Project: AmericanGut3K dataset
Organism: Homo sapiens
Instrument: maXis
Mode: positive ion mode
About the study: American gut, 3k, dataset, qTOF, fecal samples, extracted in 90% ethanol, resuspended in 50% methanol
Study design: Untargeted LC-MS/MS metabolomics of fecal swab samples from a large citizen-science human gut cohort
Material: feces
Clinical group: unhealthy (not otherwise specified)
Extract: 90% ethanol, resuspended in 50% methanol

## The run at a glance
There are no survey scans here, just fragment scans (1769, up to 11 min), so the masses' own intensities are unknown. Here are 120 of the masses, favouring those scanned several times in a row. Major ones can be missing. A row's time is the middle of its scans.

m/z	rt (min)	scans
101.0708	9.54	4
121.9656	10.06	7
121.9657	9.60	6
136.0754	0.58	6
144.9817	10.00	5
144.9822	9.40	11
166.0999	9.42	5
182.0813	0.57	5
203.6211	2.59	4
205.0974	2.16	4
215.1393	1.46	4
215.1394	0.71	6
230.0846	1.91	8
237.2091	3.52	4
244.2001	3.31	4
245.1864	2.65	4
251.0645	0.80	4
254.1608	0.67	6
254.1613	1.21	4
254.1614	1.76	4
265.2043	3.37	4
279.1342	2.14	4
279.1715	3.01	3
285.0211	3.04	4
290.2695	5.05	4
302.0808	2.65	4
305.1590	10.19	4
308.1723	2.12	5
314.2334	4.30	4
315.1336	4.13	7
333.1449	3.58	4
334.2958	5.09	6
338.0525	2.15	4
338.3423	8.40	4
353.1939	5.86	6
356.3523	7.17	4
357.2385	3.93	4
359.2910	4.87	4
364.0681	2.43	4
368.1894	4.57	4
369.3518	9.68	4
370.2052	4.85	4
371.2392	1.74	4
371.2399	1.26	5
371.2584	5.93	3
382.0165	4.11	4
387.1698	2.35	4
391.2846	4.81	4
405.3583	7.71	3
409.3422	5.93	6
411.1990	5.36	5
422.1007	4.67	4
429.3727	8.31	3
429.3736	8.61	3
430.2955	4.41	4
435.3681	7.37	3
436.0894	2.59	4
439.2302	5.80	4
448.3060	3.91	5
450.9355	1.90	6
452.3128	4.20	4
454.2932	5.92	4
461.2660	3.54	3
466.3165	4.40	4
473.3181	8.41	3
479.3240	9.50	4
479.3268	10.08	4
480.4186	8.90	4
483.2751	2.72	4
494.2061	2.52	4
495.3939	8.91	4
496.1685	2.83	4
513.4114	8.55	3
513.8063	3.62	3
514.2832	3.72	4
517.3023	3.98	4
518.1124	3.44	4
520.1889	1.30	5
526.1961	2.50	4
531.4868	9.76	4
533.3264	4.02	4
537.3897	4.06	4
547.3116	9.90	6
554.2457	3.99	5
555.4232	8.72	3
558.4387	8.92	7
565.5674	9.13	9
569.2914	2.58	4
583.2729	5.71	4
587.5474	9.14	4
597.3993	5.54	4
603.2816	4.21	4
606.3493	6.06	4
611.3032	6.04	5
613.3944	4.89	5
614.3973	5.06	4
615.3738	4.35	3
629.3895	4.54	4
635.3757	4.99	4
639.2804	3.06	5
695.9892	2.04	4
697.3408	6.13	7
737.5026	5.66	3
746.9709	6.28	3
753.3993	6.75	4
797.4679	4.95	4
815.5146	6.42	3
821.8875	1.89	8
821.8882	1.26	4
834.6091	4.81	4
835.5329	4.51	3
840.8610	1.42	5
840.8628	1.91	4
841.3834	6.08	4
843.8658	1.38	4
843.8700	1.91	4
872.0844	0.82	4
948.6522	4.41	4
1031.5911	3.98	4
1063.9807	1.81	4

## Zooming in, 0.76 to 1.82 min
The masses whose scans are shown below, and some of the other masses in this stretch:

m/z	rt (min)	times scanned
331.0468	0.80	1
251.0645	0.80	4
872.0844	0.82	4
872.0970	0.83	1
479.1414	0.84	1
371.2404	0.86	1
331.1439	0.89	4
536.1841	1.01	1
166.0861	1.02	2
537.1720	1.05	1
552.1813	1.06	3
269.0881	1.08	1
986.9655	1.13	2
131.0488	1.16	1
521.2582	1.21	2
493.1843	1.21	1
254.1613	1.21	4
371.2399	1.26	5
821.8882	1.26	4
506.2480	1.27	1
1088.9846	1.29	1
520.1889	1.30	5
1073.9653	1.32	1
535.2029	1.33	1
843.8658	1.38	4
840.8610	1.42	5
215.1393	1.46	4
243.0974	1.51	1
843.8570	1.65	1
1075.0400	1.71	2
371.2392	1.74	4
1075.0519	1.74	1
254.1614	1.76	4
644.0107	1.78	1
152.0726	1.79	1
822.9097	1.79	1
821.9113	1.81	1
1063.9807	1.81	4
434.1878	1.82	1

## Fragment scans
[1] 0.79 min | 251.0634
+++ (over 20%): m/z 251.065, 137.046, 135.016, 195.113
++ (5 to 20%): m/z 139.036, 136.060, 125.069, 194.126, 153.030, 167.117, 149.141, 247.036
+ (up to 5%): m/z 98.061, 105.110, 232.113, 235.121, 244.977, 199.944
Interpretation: Ion formula probably C9H12N2NaO5+. Another ion of the same compound would help confirm this.

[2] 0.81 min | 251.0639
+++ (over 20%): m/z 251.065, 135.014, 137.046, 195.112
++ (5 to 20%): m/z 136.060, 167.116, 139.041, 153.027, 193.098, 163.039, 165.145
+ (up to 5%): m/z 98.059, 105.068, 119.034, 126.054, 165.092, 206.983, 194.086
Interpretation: Ion formula probably C9H12N2NaO5+. Another ion of the same compound would help confirm this.

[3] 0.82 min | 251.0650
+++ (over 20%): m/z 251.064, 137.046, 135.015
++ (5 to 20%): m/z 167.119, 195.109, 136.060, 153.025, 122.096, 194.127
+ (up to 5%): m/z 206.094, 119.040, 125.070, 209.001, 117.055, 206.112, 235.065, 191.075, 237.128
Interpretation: Ion formula probably C9H12N2NaO5+. Another ion of the same compound would help confirm this. Estimated probability 0.69.
Peaks: m/z 117.055 C5H9O3+; m/z 125.070 C6H9N2O+; m/z 135.015 C4H4N2NaO2+; m/z 136.060 C4H10NO4+; m/z 137.046 C7H7NO2+•; m/z 251.064 C9H12N2NaO5+ precursor

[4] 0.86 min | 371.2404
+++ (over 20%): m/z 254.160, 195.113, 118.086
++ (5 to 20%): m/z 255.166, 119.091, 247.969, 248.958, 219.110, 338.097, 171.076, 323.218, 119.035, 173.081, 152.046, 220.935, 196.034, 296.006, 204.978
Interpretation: By mass alone: 119.035 C5H3N4+, 118.086 C5H12NO2+.

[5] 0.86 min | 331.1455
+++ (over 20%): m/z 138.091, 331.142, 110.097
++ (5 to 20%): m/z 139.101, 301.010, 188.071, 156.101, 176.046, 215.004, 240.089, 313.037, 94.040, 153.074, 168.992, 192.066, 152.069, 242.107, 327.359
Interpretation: By mass alone: 110.097 C7H12N+, 94.040 C4H4N3+.

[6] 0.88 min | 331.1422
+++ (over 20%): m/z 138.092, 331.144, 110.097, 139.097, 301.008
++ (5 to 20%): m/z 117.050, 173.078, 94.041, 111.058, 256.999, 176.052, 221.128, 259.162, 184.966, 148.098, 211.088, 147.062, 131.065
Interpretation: By mass alone: 138.092 C8H12NO+.

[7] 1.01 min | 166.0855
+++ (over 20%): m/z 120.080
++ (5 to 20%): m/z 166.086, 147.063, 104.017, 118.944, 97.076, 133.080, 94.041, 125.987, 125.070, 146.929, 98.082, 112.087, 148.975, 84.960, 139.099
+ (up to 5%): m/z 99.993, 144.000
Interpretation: The ion is C9H12NO2+. This scan alone may not settle the call. Estimated probability 0.97.
Peaks: m/z 120.080 C8H10N+ loss of CH2O2; m/z 166.086 C9H12NO2+ precursor
Structure candidates, most likely first: Cinnamic acid, O=C(O)C=Cc1ccccc1 as [M+NH4]+, p=0.23; Phenylalanine, NC(Cc1ccccc1)C(=O)O as [M+H]+, p=0.10; something else, p=0.67

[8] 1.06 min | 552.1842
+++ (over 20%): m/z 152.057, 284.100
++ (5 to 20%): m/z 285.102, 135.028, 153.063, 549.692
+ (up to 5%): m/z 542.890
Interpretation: Unknown.

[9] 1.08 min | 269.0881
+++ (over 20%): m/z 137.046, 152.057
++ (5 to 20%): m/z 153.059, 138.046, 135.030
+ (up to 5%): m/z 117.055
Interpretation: [M+H]+ of C10H12N4O5, probably Inosine, O=c1nc[nH]c2c1ncn2C1OC(CO)C(O)C1O. Estimated probability 0.80.
Peaks: m/z 117.055 C5H9O3+; m/z 135.030 C5H3N4O+ from *n1cnc2c(=O)nc[nH]c21; m/z 137.046 C5H5N4O+ from *n1cnc2c(=O)nc[nH]c21; m/z 152.057 C7H8N2O2+•
Structure candidates for C10H12N4O5 [M+H]+, most likely first: Inosine, O=c1nc[nH]c2c1ncn2C1OC(CO)C(O)C1O, p=0.80; Allopurinol riboside, OCC1OC(n2ncc3c(O)ncnc32)C(O)C1O, p=0.04; something else, p=0.16

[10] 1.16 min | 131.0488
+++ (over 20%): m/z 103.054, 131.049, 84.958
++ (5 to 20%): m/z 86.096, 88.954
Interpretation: Mass differences fit CO to 103.054. By mass alone: 103.054 C8H7+.

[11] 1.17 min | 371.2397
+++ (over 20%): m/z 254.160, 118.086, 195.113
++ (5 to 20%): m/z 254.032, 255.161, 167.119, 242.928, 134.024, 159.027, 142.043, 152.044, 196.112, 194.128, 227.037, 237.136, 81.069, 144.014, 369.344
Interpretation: By mass alone: 118.086 C5H12NO2+, 81.069 C6H9+.

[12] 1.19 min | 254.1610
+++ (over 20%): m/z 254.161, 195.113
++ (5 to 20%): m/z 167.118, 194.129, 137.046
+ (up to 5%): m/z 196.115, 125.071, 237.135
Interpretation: The ion is C11H20N5O2+. Estimated probability 1.00.
Peaks: m/z 125.071 C6H9N2O+; m/z 137.046 C5H5N4O+; m/z 167.118 C9H15N2O+ loss of C2H5N3O; m/z 194.129 C10H16N3O+ loss of CH4N2O; m/z 195.113 C10H15N2O2+ loss of CH5N3; m/z 237.135 C11H17N4O2+ loss of NH3; m/z 254.161 C11H20N5O2+ precursor

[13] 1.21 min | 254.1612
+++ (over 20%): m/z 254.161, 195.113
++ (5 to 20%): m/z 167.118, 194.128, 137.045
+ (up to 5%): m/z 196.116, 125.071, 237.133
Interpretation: Tentatively Verpacamide A, NC(N)=NCCCC1NC(=O)C2CCCN2C1=O or a related isomer (C11H19N5O2, [M+H]+). Estimated probability 0.59.
Peaks: m/z 125.071 C6H9N2O+; m/z 137.045 C5H5N4O+; m/z 167.118 C9H15N2O+ loss of C2H5N3O; m/z 194.128 C10H16N3O+ loss of CH4N2O; m/z 195.113 C10H15N2O2+ loss of CH5N3; m/z 254.161 C11H20N5O2+ precursor

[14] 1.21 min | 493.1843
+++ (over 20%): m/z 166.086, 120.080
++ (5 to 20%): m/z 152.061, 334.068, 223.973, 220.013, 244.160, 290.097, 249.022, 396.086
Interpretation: By mass alone: 166.086 C9H12NO2+, 120.080 C8H10N+. Possible markers: 120.080 (phenylalanine immonium).

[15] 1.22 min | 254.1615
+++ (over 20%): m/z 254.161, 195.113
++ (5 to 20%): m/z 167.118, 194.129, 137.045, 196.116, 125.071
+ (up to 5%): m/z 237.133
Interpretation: Tentatively Verpacamide A, NC(N)=NCCCC1NC(=O)C2CCCN2C1=O or a related isomer (C11H19N5O2, [M+H]+). Estimated probability 0.59. Class: Carboxylic acids and derivatives.
Peaks: m/z 125.071 C6H9N2O+; m/z 137.045 C5H5N4O+; m/z 167.118 C9H15N2O+ loss of C2H5N3O; m/z 194.129 C10H16N3O+ loss of CH4N2O; m/z 195.113 C10H15N2O2+ loss of CH5N3; m/z 254.161 C11H20N5O2+ precursor

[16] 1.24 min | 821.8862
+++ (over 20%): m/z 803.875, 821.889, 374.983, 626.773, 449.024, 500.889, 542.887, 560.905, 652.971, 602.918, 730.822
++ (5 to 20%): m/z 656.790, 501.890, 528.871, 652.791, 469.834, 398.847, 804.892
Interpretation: Mass differences fit H2O to 803.875, C3H9NO2 to 730.822.

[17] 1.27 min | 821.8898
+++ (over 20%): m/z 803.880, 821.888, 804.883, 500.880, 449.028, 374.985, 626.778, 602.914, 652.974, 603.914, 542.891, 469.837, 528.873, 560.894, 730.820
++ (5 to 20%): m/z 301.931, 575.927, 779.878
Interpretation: Mass differences fit H2O to 803.880, C2H2O to 779.878.

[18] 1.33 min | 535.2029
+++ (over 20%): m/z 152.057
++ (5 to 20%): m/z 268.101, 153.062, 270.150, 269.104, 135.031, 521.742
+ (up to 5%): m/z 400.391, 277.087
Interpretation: Ion formula probably C20H27N10O8+. Another ion of the same compound would help confirm this. Estimated probability 0.63.
Peaks: m/z 135.031 C5H3N4O+; m/z 152.057 C5H6N5O+

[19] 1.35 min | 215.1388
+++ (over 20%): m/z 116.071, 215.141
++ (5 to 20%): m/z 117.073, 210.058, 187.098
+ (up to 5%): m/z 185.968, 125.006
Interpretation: Tentative formulas, best first: C10H19N2O3+, score 0.11. By mass alone: 116.071 C5H10NO2+.

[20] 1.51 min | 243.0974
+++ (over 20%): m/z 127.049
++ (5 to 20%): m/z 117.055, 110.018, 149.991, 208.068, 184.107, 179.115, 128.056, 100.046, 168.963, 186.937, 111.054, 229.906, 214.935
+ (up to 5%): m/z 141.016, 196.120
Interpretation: Ion C10H15N2O5+, likely [M+H]+ of C10H14N2O5; structure open. Estimated probability 0.89.
Peaks: m/z 117.055 C5H9O3+; m/z 127.049 C5H7N2O2+
Structure candidates for C10H14N2O5 [M+H]+, most likely first: 5-Methyl-3-deoxyuridine, Cc1cn(C2OC(CO)CC2O)c(=O)[nH]c1=O, p=0.13; Thymidine, Cc1cn(C2CC(O)C(CO)O2)c(=O)[nH]c1=O, p=0.10; something else, p=0.77

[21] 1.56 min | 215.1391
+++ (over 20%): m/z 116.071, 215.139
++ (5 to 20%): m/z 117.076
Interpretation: Ion C10H19N2O3+, likely [M+H]+ of C10H18N2O3; structure open. Estimated probability 0.89.
Peaks: m/z 116.071 C5H10NO2+ loss of C5H9NO; m/z 215.139 C10H19N2O3+ precursor
Structure candidates for C10H18N2O3 [M+H]+, most likely first: Valylproline, CC(C)C(N)C(=O)N1CCCC1C(=O)O, p=0.30; something else, p=0.70

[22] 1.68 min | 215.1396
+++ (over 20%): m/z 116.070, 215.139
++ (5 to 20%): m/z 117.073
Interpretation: Ion C10H19N2O3+, likely [M+H]+ of C10H18N2O3; structure open. This scan alone may not settle the call. Estimated probability 0.72.
Peaks: m/z 116.070 C5H10NO2+ loss of C5H9NO; m/z 215.139 C10H19N2O3+ precursor
Structure candidates for C10H18N2O3 [M+H]+, most likely first: Valylproline, CC(C)C(N)C(=O)N1CCCC1C(=O)O, p=0.22; something else, p=0.78

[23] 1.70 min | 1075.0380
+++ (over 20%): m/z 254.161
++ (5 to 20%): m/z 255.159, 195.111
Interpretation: Ion formula probably C69H136NO6+.

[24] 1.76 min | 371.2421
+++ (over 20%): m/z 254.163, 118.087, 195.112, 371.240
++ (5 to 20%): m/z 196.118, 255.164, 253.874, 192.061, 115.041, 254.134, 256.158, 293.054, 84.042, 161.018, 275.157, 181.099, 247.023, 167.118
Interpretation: By mass alone: 167.118 C9H15N2O+.

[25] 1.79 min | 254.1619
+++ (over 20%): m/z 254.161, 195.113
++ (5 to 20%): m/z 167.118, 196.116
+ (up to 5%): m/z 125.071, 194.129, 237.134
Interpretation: Tentatively Verpacamide A, NC(N)=NCCCC1NC(=O)C2CCCN2C1=O or a related isomer (C11H19N5O2, [M+H]+). Estimated probability 0.59. Class: Carboxylic acids and derivatives.
Peaks: m/z 125.071 C6H9N2O+; m/z 167.118 C9H15N2O+ loss of C2H5N3O; m/z 194.129 C10H16N3O+ loss of CH4N2O; m/z 195.113 C10H15N2O2+ loss of CH5N3; m/z 237.134 C11H17N4O2+ loss of NH3; m/z 254.161 C11H20N5O2+ precursor

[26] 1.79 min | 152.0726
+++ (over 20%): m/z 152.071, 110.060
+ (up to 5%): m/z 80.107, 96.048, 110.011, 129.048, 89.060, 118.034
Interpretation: By mass alone: 89.060 C4H9O2+.

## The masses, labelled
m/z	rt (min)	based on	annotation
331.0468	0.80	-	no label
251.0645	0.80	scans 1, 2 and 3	tentatively C9H12N2NaO5+
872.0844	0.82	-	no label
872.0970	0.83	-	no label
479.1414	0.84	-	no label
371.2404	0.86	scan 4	no label
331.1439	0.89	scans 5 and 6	no label
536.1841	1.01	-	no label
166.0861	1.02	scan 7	probably C9H12NO2+
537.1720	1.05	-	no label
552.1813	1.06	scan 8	no label
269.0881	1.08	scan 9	likely Inosine, C10H12N4O5 [M+H]+
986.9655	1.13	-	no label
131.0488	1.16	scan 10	no label
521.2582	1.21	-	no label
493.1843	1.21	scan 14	no label
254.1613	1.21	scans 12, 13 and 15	tentatively Verpacamide A or an isomer, C11H19N5O2 [M+H]+
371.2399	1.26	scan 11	no label
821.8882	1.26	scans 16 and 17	no label
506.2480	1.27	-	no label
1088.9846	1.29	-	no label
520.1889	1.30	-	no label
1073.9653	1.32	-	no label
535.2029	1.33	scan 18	tentatively C20H27N10O8+
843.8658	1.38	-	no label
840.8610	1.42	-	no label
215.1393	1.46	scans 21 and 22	probably C10H18N2O3 [M+H]+
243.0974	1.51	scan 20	probably C10H14N2O5 [M+H]+
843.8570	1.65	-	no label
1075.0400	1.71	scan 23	tentatively C69H136NO6+
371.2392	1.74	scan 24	no label
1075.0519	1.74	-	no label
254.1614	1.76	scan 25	tentatively Verpacamide A or an isomer, C11H19N5O2 [M+H]+
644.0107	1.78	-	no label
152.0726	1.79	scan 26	no label
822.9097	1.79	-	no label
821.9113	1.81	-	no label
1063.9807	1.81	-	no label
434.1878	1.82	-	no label